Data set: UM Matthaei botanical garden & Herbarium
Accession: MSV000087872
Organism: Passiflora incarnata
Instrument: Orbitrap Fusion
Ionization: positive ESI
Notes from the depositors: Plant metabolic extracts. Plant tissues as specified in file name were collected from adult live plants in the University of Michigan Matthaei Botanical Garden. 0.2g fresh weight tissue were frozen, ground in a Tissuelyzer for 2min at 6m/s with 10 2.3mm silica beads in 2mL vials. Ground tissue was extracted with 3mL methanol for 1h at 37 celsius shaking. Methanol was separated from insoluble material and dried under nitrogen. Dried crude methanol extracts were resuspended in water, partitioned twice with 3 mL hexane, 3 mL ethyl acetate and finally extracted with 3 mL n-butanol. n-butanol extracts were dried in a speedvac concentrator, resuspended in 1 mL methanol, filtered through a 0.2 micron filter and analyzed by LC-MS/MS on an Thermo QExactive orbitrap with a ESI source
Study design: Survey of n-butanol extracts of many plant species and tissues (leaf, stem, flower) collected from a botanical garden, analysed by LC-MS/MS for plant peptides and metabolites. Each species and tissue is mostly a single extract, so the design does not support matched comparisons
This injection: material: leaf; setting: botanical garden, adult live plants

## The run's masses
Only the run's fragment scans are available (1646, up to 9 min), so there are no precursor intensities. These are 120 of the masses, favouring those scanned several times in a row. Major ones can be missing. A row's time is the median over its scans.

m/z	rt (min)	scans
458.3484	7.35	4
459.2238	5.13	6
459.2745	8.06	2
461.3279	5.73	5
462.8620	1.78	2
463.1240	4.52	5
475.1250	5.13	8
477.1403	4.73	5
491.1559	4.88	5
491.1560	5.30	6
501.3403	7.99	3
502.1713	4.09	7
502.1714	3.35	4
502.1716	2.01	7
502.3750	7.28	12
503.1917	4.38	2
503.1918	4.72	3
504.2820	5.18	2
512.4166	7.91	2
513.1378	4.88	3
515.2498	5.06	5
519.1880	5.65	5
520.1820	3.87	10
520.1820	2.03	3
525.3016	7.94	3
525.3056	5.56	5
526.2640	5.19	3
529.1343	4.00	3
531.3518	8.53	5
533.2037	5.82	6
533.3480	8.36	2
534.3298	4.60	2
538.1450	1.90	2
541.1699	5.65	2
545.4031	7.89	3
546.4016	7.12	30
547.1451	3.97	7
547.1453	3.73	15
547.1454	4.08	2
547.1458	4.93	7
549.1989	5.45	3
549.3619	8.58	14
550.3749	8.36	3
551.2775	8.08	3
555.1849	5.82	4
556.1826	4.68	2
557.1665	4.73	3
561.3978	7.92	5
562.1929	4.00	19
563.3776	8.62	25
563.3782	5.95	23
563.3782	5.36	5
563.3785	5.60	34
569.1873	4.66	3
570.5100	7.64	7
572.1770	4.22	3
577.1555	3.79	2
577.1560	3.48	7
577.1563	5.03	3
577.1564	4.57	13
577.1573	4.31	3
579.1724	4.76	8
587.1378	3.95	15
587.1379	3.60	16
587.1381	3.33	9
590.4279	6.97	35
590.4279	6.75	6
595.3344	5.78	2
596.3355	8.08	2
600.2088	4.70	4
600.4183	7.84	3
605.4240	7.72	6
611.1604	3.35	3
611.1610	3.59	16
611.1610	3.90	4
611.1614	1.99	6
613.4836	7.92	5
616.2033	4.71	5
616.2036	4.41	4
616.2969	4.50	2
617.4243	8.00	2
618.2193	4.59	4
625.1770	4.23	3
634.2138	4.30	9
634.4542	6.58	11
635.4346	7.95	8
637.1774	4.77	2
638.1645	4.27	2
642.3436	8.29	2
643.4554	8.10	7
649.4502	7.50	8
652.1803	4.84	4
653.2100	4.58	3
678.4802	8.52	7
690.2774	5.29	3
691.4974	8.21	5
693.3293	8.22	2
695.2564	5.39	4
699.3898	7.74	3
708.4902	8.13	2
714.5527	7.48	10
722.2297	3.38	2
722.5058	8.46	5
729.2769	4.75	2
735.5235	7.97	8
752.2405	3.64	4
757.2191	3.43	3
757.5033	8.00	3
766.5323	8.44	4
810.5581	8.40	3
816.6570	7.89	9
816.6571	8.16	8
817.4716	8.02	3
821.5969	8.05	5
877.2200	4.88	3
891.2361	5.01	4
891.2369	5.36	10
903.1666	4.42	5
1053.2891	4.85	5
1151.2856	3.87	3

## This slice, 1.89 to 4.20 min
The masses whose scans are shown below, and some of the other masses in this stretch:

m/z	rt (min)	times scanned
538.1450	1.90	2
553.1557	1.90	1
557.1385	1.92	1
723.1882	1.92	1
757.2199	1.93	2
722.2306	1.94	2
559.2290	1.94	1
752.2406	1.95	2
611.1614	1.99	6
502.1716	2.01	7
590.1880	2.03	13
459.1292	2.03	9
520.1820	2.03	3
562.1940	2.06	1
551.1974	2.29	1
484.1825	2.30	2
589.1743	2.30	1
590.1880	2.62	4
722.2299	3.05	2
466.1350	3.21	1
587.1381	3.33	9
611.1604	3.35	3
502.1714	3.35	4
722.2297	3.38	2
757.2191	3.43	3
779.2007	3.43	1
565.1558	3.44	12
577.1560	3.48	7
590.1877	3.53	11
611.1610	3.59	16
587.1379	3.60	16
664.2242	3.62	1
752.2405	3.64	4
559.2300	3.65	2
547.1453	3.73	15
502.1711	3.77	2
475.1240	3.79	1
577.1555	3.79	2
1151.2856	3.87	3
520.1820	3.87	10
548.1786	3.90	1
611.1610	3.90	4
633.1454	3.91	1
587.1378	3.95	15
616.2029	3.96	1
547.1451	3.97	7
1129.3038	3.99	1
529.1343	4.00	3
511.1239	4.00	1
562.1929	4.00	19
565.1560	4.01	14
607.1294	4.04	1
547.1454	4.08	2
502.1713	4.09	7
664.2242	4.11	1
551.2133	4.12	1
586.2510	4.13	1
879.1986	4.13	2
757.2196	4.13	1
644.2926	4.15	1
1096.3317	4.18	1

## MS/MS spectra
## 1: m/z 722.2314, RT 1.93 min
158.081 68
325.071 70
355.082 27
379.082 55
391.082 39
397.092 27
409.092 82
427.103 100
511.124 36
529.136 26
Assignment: C33H40NO17+; most likely C33H39NO17 as [M+H]+. No structure assigned. (p = 0.78).
Annotated peaks: 158.081 = C7H12NO3+; 325.071 = C18H13O6+; 355.082 = C19H15O7+; 379.082 = C21H15O7+; 391.082 = C22H15O7+; 397.092 = C21H17O8+; 409.092 = C22H17O8+; 427.103 = C22H19O9+; 511.124 = C26H23O11+; 529.136 = C26H25O12+

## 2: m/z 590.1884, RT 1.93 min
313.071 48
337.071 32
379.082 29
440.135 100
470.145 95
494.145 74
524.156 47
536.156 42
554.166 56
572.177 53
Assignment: C28H32NO13+; most likely C28H31NO13 as [M+H]+. No structure assigned. (p = 0.95).
Annotated peaks: 313.071 = C17H13O6+; 337.071 = C19H13O6+; 379.082 = C21H15O7+; 440.135 = C23H22NO8+; 470.145 = C24H24NO9+; 494.145 = C26H24NO9+; 524.156 = C27H26NO10+; 536.156 = C28H26NO10+; 554.166 = C28H28NO11+; 572.177 = C28H30NO12+

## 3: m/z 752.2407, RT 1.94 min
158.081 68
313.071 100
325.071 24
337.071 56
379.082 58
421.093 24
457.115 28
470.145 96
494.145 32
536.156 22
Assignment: C34H42NO18+; most likely C34H41NO18 as [M+H]+. No structure assigned. (p = 0.83).
Annotated peaks: 158.081 = C7H12NO3+; 313.071 = C17H13O6+; 325.071 = C18H13O6+; 337.071 = C19H13O6+; 379.082 = C21H15O7+; 421.093 = C23H17O8+; 457.115 = C23H21O10+; 470.145 = C24H24NO9+; 494.145 = C26H24NO9+

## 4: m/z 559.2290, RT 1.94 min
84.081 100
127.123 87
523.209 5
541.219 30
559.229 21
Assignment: Ion formula probably C28H35N2O10+. This ion alone may not settle the call. (p = 0.67).
Annotated peaks: 84.081 = C5H10N+; 127.123 = C7H15N2+; 523.209 = C28H31N2O8+; 541.219 = C28H33N2O9+; 559.229 = C28H35N2O10+ precursor

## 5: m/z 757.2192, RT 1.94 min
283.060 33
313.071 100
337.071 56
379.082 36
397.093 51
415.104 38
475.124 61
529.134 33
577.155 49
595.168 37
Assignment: The ion is C33H41O20+. (p = 1.00). Likely class: Flavonoids.
Annotated peaks: 283.060 = C16H11O5+; 313.071 = C17H13O6+; 337.071 = C19H13O6+; 379.082 = C21H15O7+; 397.093 = C21H17O8+; 415.104 = C21H19O9+; 475.124 = C23H23O11+; 529.134 = C26H25O12+; 577.155 = C27H29O14+; 595.168 = C27H31O15+

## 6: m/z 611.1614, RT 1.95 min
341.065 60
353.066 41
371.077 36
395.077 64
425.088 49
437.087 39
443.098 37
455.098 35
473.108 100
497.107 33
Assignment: The ion is C27H31O16+. (p = 1.00).
Annotated peaks: 341.065 = C18H13O7+; 353.066 = C19H13O7+; 371.077 = C19H15O8+; 443.098 = C22H19O10+; 473.108 = C23H21O11+; 497.107 = C25H21O11+

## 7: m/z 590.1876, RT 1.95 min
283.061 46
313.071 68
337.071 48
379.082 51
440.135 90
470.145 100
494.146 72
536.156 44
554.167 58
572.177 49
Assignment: C28H32NO13+; most likely C28H31NO13 as [M+H]+. No structure assigned. (p = 0.95).
Annotated peaks: 283.061 = C16H11O5+; 313.071 = C17H13O6+; 337.071 = C19H13O6+; 379.082 = C21H15O7+; 440.135 = C23H22NO8+; 470.145 = C24H24NO9+; 494.146 = C26H24NO9+; 536.156 = C28H26NO10+; 554.167 = C28H28NO11+; 572.177 = C28H30NO12+

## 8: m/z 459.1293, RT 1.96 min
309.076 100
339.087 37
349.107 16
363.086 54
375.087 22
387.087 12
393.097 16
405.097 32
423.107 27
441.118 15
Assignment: C23H23O10+; most likely C23H22O10 as [M+H]+. No structure assigned. (p = 0.97).
Annotated peaks: 309.076 = C18H13O5+; 339.087 = C19H15O6+; 349.107 = C21H17O5+; 363.086 = C21H15O6+; 375.087 = C22H15O6+; 387.087 = C23H15O6+; 393.097 = C22H17O7+; 405.097 = C23H17O7+; 423.107 = C23H19O8+; 441.118 = C23H21O9+

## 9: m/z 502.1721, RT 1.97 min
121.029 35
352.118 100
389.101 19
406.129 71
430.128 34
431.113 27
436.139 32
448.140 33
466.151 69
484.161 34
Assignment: C25H28NO10+; most likely C25H27NO10 as [M+H]+. No structure assigned. (p = 0.99).
Annotated peaks: 121.029 = C7H5O2+; 352.118 = C20H18NO5+; 389.101 = C23H17O6+; 406.129 = C23H20NO6+; 430.128 = C25H20NO6+; 431.113 = C25H19O7+; 436.139 = C24H22NO7+; 448.140 = C25H22NO7+; 466.151 = C25H24NO8+; 484.161 = C25H26NO9+

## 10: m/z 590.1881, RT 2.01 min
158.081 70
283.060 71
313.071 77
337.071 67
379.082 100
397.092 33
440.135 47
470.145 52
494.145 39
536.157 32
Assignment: C28H32NO13+; most likely C28H31NO13 as [M+H]+. No structure assigned. (p = 0.95).
Annotated peaks: 158.081 = C7H12NO3+; 283.060 = C16H11O5+; 313.071 = C17H13O6+; 337.071 = C19H13O6+; 379.082 = C21H15O7+; 397.092 = C21H17O8+; 440.135 = C23H22NO8+; 470.145 = C24H24NO9+; 494.145 = C26H24NO9+; 536.157 = C28H26NO10+

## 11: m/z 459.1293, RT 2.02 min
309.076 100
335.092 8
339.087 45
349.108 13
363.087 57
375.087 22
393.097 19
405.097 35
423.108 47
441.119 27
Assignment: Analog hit: Eriodictyol-7-O-glucoside | O=C1CC(c2ccc(O)c(O)c2)Oc2cc(OC3OC(CO)C(O)C(O)C3O)cc(O)c21 | [M+H-H2O]+ | delta +26.0157 | +C2H2. Ion formula C23H23O10+. Probably C2H2 more (two carbons and a double bond); the site is not known. The link is tentative.
Annotated peaks: 309.076 = C18H13O5+; 335.092 = C20H15O5+; 339.087 = C19H15O6+; 349.108 = C21H17O5+; 363.087 = C21H15O6+; 375.087 = C22H15O6+; 393.097 = C22H17O7+; 405.097 = C23H17O7+; 423.108 = C23H19O8+; 441.119 = C23H21O9+

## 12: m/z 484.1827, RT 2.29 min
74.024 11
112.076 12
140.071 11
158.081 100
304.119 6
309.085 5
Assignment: C22H30NO11+; most likely C22H29NO11 as [M+H]+. No structure assigned. This scan alone may not settle the call. (p = 0.77).
Annotated peaks: 74.024 = C2H4NO2+; 112.076 = C6H10NO+; 140.071 = C7H10NO2+; 158.081 = C7H12NO3+; 304.119 = C16H18NO5+

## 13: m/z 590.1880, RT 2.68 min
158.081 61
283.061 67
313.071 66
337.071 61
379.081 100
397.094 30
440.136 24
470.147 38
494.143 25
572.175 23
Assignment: C28H32NO13+; most likely C28H31NO13 as [M+H]+. No structure assigned. (p = 0.94).
Annotated peaks: 158.081 = C7H12NO3+; 283.061 = C16H11O5+; 313.071 = C17H13O6+; 337.071 = C19H13O6+; 379.081 = C21H15O7+; 397.094 = C21H17O8+; 440.136 = C23H22NO8+; 470.147 = C24H24NO9+; 572.175 = C28H30NO12+

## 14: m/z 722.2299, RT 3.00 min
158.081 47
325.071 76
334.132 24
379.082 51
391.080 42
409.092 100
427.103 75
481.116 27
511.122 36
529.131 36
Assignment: C33H40NO17+; most likely C33H39NO17 as [M+H]+. No structure assigned. (p = 0.77).
Annotated peaks: 158.081 = C7H12NO3+; 325.071 = C18H13O6+; 379.082 = C21H15O7+; 391.080 = C22H15O7+; 409.092 = C22H17O8+; 427.103 = C22H19O9+; 481.116 = C25H21O10+; 511.122 = C26H23O11+

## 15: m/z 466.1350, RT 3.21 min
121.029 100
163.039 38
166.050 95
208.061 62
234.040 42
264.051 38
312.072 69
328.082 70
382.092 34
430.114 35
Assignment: Ion formula probably C21H24NO11+. (p = 0.80).
Annotated peaks: 121.029 = C7H5O2+; 163.039 = C9H7O3+; 166.050 = C8H8NO3+; 208.061 = C10H10NO4+; 234.040 = C11H8NO5+; 264.051 = C12H10NO6+; 312.072 = C13H14NO8+; 328.082 = C17H14NO6+; 382.092 = C20H16NO7+; 430.114 = C21H20NO9+

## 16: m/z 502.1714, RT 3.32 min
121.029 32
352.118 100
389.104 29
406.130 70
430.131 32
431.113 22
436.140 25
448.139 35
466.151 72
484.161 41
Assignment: C25H28NO10+; most likely C25H27NO10 as [M+H]+. No structure assigned. (p = 0.98).
Annotated peaks: 121.029 = C7H5O2+; 352.118 = C20H18NO5+; 389.104 = C23H17O6+; 406.130 = C23H20NO6+; 430.131 = C25H20NO6+; 431.113 = C25H19O7+; 436.140 = C24H22NO7+; 448.139 = C25H22NO7+; 466.151 = C25H24NO8+; 484.161 = C25H26NO9+

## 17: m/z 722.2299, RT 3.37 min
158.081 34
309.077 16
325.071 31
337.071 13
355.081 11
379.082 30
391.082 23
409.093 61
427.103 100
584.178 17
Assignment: C33H40NO17+; most likely C33H39NO17 as [M+H]+. No structure assigned. (p = 0.77).
Annotated peaks: 158.081 = C7H12NO3+; 309.077 = C18H13O5+; 325.071 = C18H13O6+; 337.071 = C19H13O6+; 355.081 = C19H15O7+; 379.082 = C21H15O7+; 391.082 = C22H15O7+; 409.093 = C22H17O8+; 427.103 = C22H19O9+; 584.178 = C29H30NO12+

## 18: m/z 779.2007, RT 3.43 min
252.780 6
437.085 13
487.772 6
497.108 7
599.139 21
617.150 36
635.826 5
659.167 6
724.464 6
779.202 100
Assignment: C33H40NaO20+; most likely C33H40O20 as [M+Na]+. No structure assigned. (p = 0.71).
Annotated peaks: 599.139 = C27H28NaO14+; 779.202 = C33H40NaO20+ precursor

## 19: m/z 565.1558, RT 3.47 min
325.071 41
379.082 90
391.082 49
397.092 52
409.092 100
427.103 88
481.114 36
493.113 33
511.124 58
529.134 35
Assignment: The ion is C26H29O14+. (p = 1.00).
Annotated peaks: 325.071 = C18H13O6+; 397.092 = C21H17O8+; 427.103 = C22H19O9+; 481.114 = C25H21O10+; 493.113 = C26H21O10+; 511.124 = C26H23O11+; 529.134 = C26H25O12+

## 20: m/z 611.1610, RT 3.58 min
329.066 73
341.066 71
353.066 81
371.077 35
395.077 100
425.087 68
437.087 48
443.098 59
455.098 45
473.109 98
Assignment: The ion is C27H31O16+. (p = 1.00).
Annotated peaks: 329.066 = C17H13O7+; 341.066 = C18H13O7+; 353.066 = C19H13O7+; 371.077 = C19H15O8+; 443.098 = C22H19O10+; 473.109 = C23H21O11+

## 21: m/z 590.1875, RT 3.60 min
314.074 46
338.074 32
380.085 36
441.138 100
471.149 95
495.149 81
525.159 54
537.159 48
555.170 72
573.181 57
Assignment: Ion formula probably C28H32NO13+. (p = 0.55).
Annotated peaks: 441.138 = C20H25O11+; 471.149 = C21H27O12+; 495.149 = C23H27O12+; 525.159 = C24H29O13+; 537.159 = C25H29O13+

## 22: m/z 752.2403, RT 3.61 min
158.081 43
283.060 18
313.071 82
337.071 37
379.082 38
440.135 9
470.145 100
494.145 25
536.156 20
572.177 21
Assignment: C34H42NO18+; most likely C34H41NO18 as [M+H]+. No structure assigned. (p = 0.86). Likely class: Flavonoids.
Annotated peaks: 158.081 = C7H12NO3+; 283.060 = C16H11O5+; 313.071 = C17H13O6+; 337.071 = C19H13O6+; 379.082 = C21H15O7+; 440.135 = C23H22NO8+; 470.145 = C24H24NO9+; 494.145 = C26H24NO9+; 572.177 = C28H30NO12+

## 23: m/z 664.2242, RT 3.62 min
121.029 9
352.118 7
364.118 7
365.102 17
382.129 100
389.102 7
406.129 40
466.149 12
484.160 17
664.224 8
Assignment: Losses from the precursor: C6H12O6 to 484.160. No confident formula. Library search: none.

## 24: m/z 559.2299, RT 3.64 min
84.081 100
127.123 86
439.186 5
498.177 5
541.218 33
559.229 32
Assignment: C28H35N2O10+; most likely C28H34N2O10 as [M+H]+. No structure assigned. This scan alone may not settle the call. (p = 0.84).
Annotated peaks: 84.081 = C5H10N+; 127.123 = C7H15N2+; 439.186 = C24H27N2O6+; 498.177 = C26H28NO9+; 541.218 = C28H33N2O9+; 559.229 = C28H35N2O10+ precursor

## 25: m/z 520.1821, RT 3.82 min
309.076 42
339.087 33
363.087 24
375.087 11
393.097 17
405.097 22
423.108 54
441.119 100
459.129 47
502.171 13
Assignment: Ion formula probably C25H30NO11+. (p = 0.68).
Annotated peaks: 309.076 = C18H13O5+; 339.087 = C19H15O6+; 375.087 = C22H15O6+; 393.097 = C22H17O7+; 405.097 = C23H17O7+; 423.108 = C23H19O8+; 441.119 = C23H21O9+; 459.129 = C23H23O10+; 502.171 = C25H28NO10+

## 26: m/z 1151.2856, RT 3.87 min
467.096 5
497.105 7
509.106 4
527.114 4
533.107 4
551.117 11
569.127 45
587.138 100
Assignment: The ion is C52H56NaO28+. Much of the strong signal is not assigned to this ion.

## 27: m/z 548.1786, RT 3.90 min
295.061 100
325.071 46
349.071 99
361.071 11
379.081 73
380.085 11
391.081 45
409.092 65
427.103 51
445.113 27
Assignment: Ion formula probably C25H32NaO12+. The selected precursor is its M+1 isotope peak. (p = 0.58)

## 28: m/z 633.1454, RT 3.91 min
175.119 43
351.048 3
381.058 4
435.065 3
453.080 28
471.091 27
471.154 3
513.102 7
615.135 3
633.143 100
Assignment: The ion is C27H30NaO16+. (p = 0.96).
Annotated peaks: 351.048 = C17H12NaO7+; 381.058 = C18H14NaO8+; 453.080 = C21H18NaO10+; 471.091 = C21H20NaO11+; 615.135 = C27H28NaO15+; 633.143 = C27H30NaO16+ precursor

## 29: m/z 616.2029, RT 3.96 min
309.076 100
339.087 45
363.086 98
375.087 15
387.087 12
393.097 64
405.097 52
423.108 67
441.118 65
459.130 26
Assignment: The ion is C30H34NO13+. (p = 0.94).
Annotated peaks: 309.076 = C18H13O5+; 339.087 = C19H15O6+; 363.086 = C21H15O6+; 375.087 = C22H15O6+; 393.097 = C22H17O7+; 405.097 = C23H17O7+; 423.108 = C23H19O8+; 441.118 = C23H21O9+; 459.130 = C23H23O10+

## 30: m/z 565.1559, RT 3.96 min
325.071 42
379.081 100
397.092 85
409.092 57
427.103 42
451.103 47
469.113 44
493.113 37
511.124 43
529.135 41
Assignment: The ion is C26H29O14+. (p = 1.00). Likely class: Flavonoids.
Annotated peaks: 325.071 = C18H13O6+; 397.092 = C21H17O8+; 427.103 = C22H19O9+; 451.103 = C24H19O9+; 469.113 = C24H21O10+; 493.113 = C26H21O10+; 511.124 = C26H23O11+; 529.135 = C26H25O12+

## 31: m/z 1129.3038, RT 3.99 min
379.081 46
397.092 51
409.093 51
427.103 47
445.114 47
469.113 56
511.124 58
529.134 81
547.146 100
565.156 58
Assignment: The ion is C52H57O28+. (p = 1.00).
Annotated peaks: 379.081 = C21H15O7+; 397.092 = C21H17O8+; 409.093 = C22H17O8+; 427.103 = C22H19O9+; 445.114 = C22H21O10+; 469.113 = C24H21O10+; 511.124 = C26H23O11+

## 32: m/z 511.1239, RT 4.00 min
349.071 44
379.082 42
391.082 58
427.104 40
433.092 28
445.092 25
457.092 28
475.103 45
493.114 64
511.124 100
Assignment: C26H23O11+; most likely C26H26O13 as [M+H-2H2O]+. No structure assigned. (p = 0.71).
Annotated peaks: 349.071 = C20H13O6+; 379.082 = C21H15O7+; 391.082 = C22H15O7+; 427.104 = C22H19O9+; 433.092 = C24H17O8+; 445.092 = C25H17O8+; 457.092 = C26H17O8+; 475.103 = C26H19O9+; 493.114 = C26H21O10+; 511.124 = C26H23O11+ precursor

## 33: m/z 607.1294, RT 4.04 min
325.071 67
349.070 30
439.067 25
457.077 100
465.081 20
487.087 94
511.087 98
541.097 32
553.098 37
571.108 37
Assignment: Ion formula probably C27H27O16+. (p = 0.80).
Annotated peaks: 325.071 = C18H13O6+; 349.070 = C20H13O6+; 439.067 = C22H15O10+; 457.077 = C22H17O11+; 465.081 = C24H17O10+; 487.087 = C23H19O12+; 511.087 = C25H19O12+; 541.097 = C26H21O13+; 553.098 = C27H21O13+; 571.108 = C27H23O14+

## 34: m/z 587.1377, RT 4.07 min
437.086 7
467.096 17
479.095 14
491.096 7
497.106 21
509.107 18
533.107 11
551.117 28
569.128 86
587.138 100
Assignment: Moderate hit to Schaftoside, O=c1cc(-c2ccc(O)cc2)oc2c(C3OCC(O)C(O)C3O)c(O)c(C3OC(CO)C(O)C(O)C3O)c(O)c12; C26H28O14 as [M+Na]+. The formula is firmer than the structure. The isomer Isoschaftoside (O=c1cc(-c2ccc(O)cc2)oc2c(C3OC(CO)C(O)C(O)C3O)c(O)c(C3OCC(O)C(O)C3O)c(O)c12) fits about as well.
Annotated peaks: 479.095 = C23H20NaO10+; 569.128 = C26H26NaO13+; 587.138 = C26H28NaO14+ precursor

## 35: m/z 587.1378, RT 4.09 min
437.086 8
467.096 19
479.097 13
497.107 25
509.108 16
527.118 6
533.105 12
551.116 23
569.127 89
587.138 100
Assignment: Formula C26H28O14, ion [M+Na]+. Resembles Schaftoside (O=c1cc(-c2ccc(O)cc2)oc2c(C3OCC(O)C(O)C3O)c(O)c(C3OC(CO)C(O)C(O)C3O)c(O)c12) but not peak for peak; possibly an isomer. Could also be Isoschaftoside (O=c1cc(-c2ccc(O)cc2)oc2c(C3OC(CO)C(O)C(O)C3O)c(O)c(C3OCC(O)C(O)C3O)c(O)c12).
Annotated peaks: 569.127 = C26H26NaO13+; 587.138 = C26H28NaO14+ precursor

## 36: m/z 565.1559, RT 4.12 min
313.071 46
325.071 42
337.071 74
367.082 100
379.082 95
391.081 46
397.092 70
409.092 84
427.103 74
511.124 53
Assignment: Isoschaftoside, O=c1cc(-c2ccc(O)cc2)oc2c(C3OC(CO)C(O)C(O)C3O)c(O)c(C3OCC(O)C(O)C3O)c(O)c12 or a close isomer (C26H28O14, [M+H]+). (p = 0.95).
Annotated peaks: 313.071 = C17H13O6+; 325.071 = C18H13O6+; 337.071 = C19H13O6+; 367.082 = C20H15O7+; 397.092 = C21H17O8+; 427.103 = C22H19O9+; 511.124 = C26H23O11+
Candidates for C26H28O14 [M+H]+, with the chance of each: Isoschaftoside, O=c1cc(-c2ccc(O)cc2)oc2c(C3OC(CO)C(O)C(O)C3O)c(O)c(C3OCC(O)C(O)C3O)c(O)c12, p=31%; Schaftoside, O=c1cc(-c2ccc(O)cc2)oc2c(C3OCC(O)C(O)C3O)c(O)c(C3OC(CO)C(O)C(O)C3O)c(O)c12, p=27%; Apigenin 6-C-glucoside 8-C-arabinoside, O=c1cc(-c2ccc(O)cc2)oc2c(C3OC(CO)C(O)C3O)c(O)c(C3OC(CO)C(O)C(O)C3O)c(O)c12, p=4%; O=c1c(C2OCC(O)C(O)C2O)c(-c2ccc(O)cc2)oc2cc(O)c(C3OC(CO)C(O)C(O)C3O)c(O)c12, p=3%; not listed, p=35%

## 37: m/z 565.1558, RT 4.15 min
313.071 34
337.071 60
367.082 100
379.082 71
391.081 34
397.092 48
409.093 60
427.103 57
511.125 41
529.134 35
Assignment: C26H28O14, seen as [M+H]+. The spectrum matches Schaftoside, O=c1cc(-c2ccc(O)cc2)oc2c(C3OCC(O)C(O)C3O)c(O)c(C3OC(CO)C(O)C(O)C3O)c(O)c12 (MSI level 2). The isomer Isoschaftoside (O=c1cc(-c2ccc(O)cc2)oc2c(C3OC(CO)C(O)C(O)C3O)c(O)c(C3OCC(O)C(O)C3O)c(O)c12) fits about as well.
Annotated peaks: 337.071 = C19H13O6+; 367.082 = C20H15O7+; 397.092 = C21H17O8+; 427.103 = C22H19O9+; 511.125 = C26H23O11+; 529.134 = C26H25O12+

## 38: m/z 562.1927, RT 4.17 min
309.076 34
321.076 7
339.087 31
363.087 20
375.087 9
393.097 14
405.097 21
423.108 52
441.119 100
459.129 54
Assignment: Ion formula probably C25H33NNaO12+. This ion alone may not settle the call. (p = 0.61).
Annotated peaks: 309.076 = C18H13O5+; 375.087 = C22H15O6+; 393.097 = C22H17O7+; 405.097 = C23H17O7+; 423.108 = C23H19O8+; 441.119 = C23H21O9+; 459.129 = C23H23O10+

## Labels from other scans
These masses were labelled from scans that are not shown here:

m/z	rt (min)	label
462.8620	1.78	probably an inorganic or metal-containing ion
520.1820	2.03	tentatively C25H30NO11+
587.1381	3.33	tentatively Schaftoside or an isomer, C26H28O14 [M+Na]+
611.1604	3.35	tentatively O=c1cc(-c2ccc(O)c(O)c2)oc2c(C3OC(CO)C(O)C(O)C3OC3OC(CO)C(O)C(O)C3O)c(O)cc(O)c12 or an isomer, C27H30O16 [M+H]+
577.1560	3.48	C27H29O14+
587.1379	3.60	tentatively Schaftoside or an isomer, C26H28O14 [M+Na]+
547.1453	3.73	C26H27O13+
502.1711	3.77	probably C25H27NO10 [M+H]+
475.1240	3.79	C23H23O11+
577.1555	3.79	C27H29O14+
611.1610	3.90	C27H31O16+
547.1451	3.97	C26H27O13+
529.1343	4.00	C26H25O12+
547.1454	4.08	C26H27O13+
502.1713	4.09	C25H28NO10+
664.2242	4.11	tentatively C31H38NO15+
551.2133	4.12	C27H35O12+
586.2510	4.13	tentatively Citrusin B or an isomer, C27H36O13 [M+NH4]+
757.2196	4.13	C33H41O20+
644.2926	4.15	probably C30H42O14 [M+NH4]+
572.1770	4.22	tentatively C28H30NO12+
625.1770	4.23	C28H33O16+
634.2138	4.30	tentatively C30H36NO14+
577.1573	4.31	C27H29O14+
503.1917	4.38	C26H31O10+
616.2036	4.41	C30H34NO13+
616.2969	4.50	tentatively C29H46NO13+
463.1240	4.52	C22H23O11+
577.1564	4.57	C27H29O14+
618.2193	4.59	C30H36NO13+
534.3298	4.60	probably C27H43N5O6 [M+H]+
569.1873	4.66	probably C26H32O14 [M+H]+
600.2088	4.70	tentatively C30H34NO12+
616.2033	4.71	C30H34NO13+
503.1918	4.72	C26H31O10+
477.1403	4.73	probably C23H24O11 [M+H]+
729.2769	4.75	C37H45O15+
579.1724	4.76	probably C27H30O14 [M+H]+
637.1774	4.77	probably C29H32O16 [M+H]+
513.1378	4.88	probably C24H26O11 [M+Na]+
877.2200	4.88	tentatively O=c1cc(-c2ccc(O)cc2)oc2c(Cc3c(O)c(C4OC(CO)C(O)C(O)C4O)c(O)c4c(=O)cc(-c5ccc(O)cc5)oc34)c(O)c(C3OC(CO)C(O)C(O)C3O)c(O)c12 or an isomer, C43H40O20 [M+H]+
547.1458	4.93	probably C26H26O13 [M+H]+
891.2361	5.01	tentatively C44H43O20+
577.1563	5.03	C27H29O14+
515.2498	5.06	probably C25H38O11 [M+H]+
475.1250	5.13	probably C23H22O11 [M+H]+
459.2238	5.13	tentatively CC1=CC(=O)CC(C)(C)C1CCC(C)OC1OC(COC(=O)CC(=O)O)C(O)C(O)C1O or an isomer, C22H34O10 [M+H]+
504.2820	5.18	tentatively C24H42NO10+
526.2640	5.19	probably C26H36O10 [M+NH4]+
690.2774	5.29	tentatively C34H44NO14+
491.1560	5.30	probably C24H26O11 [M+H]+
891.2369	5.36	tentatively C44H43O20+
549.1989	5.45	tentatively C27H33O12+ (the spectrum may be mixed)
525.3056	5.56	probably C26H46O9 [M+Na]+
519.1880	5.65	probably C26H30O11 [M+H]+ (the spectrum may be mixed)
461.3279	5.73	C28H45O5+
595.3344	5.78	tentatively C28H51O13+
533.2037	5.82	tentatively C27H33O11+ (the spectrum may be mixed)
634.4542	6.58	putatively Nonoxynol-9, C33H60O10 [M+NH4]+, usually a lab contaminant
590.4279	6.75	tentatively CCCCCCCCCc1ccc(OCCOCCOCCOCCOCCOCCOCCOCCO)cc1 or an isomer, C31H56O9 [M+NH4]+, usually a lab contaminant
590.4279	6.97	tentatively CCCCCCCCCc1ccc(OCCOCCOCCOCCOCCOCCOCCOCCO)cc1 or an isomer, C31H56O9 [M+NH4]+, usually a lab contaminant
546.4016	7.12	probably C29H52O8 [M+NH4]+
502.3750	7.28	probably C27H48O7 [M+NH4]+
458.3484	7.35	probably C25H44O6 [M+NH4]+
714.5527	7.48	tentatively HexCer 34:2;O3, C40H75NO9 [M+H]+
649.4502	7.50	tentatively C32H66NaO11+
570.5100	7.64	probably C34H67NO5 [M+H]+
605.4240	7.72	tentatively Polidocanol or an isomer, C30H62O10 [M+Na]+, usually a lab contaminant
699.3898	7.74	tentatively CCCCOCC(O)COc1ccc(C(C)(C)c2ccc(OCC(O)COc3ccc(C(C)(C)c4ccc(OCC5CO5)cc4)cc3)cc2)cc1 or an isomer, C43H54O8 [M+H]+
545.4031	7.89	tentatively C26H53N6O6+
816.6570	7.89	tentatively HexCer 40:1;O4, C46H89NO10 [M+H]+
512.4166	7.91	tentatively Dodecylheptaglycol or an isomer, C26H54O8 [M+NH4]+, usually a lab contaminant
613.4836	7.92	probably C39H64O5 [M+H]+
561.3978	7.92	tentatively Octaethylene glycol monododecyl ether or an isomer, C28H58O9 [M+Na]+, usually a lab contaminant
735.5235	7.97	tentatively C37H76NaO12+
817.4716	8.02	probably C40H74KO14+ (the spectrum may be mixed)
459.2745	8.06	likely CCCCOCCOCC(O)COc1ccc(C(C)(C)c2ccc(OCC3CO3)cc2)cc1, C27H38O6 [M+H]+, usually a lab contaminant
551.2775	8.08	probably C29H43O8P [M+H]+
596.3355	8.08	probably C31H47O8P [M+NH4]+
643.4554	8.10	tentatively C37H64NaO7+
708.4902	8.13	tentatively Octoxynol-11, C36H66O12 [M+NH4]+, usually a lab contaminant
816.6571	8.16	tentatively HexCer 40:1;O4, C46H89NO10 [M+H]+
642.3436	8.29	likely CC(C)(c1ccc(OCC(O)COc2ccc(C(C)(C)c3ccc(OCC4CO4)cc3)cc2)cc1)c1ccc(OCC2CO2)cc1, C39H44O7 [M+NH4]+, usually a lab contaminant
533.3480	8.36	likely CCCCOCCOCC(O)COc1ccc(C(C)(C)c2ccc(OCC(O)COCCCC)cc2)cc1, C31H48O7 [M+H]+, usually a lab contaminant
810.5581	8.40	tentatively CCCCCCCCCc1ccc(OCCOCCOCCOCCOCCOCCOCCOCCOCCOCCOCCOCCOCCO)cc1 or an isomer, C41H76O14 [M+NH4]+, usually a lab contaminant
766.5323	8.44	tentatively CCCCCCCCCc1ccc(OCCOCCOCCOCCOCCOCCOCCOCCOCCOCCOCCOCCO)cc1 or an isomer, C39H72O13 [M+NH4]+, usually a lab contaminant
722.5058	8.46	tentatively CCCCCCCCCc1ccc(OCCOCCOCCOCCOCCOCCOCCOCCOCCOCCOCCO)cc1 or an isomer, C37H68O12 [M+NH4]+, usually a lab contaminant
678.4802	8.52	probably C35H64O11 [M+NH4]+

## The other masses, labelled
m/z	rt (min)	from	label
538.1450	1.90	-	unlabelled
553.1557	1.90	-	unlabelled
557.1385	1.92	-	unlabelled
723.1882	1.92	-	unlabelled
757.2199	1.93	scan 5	C33H41O20+
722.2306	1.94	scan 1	probably C33H39NO17 [M+H]+
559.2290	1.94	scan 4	tentatively C28H35N2O10+
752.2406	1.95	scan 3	probably C34H41NO18 [M+H]+
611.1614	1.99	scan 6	C27H31O16+
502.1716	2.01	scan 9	probably C25H27NO10 [M+H]+
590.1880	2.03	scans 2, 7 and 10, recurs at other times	probably C28H31NO13 [M+H]+ (perhaps background, or a peak's tail)
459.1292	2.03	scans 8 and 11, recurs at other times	probably C23H22O10 [M+H]+ (perhaps background, or a peak's tail)
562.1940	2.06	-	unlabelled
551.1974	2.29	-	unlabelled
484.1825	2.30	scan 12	probably C22H29NO11 [M+H]+
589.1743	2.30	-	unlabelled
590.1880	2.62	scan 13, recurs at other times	probably C28H31NO13 [M+H]+ (perhaps background, or a peak's tail)
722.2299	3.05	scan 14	probably C33H39NO17 [M+H]+
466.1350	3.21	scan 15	tentatively C21H24NO11+
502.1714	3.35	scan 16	probably C25H27NO10 [M+H]+
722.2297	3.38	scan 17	probably C33H39NO17 [M+H]+
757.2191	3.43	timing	probably [M+H]+ of the molecule that gives 779.2007 (C33H40O20)
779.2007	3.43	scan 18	probably C33H40O20 [M+Na]+
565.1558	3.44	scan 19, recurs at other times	C26H29O14+ (perhaps background, or a peak's tail)
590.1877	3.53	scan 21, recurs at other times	tentatively C28H32NO13+ (perhaps background, or a peak's tail)
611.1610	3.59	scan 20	C27H31O16+
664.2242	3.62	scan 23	unlabelled
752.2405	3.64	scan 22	probably C34H41NO18 [M+H]+
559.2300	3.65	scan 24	probably C28H34N2O10 [M+H]+
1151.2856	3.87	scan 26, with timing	probably [2M+Na]+ of the molecule that gives 587.1378 (tentatively Schaftoside or an isomer)
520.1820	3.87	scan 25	tentatively C25H30NO11+
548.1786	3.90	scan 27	perhaps an isotope peak of C25H32NaO12+
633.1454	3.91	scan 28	C27H30NaO16+
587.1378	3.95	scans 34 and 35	tentatively Schaftoside or an isomer, C26H28O14 [M+Na]+
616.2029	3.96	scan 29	C30H34NO13+
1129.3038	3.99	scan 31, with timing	probably [2M+H]+ of the molecule that gives 587.1378 (tentatively Schaftoside or an isomer)
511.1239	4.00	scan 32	probably C26H26O13 [M+H-2H2O]+
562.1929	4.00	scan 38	tentatively C25H33NNaO12+
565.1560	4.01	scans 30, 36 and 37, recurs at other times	Isoschaftoside or an isomer, C26H28O14 [M+H]+ (perhaps background, or a peak's tail)
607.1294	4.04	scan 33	tentatively C27H27O16+
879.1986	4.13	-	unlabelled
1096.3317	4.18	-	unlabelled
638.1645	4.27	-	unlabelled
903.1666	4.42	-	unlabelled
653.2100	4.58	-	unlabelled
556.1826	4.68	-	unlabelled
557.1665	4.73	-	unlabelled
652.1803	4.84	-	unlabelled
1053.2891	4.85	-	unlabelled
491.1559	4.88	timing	probably [M+H]+ of the molecule that gives 513.1378 (C24H26O11)
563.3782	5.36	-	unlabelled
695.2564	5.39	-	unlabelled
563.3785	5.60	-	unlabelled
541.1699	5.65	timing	probably [M+Na]+ of the molecule that gives 519.1880 (C26H30O11)
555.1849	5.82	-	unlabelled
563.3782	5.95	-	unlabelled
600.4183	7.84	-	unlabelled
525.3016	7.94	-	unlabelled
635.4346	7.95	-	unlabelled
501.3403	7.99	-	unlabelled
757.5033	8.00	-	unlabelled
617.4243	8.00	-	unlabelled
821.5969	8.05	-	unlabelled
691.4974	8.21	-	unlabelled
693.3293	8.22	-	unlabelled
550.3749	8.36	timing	probably [M+NH4]+ of the molecule that gives 533.3480 (C31H48O7), usually a lab contaminant
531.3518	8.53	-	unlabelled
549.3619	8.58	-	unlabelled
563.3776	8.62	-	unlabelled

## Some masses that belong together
- At 3.43 min, 2 masses probably come from one molecule, C33H40O20: 779.2007 [M+Na]+ and 757.2191 [M+H]+.
- At 3.95 min, 3 masses probably come from one molecule, tentatively Schaftoside or an isomer (C26H28O14): 587.1378 [M+Na]+, 1129.3038 [2M+H]+ and 1151.2856 [2M+Na]+.
- At 4.88 min, 2 masses probably come from one molecule, C24H26O11: 513.1378 [M+Na]+ and 491.1559 [M+H]+.
- At 5.65 min, 2 masses probably come from one molecule, C26H30O11: 519.1880 [M+H]+ and 541.1699 [M+Na]+.
- At 8.36 min, 2 masses probably come from one molecule, likely CCCCOCCOCC(O)COc1ccc(C(C)(C)c2ccc(OCC(O)COCCCC)cc2)cc1 (C31H48O7), usually a lab contaminant: 533.3480 [M+H]+ and 550.3749 [M+NH4]+.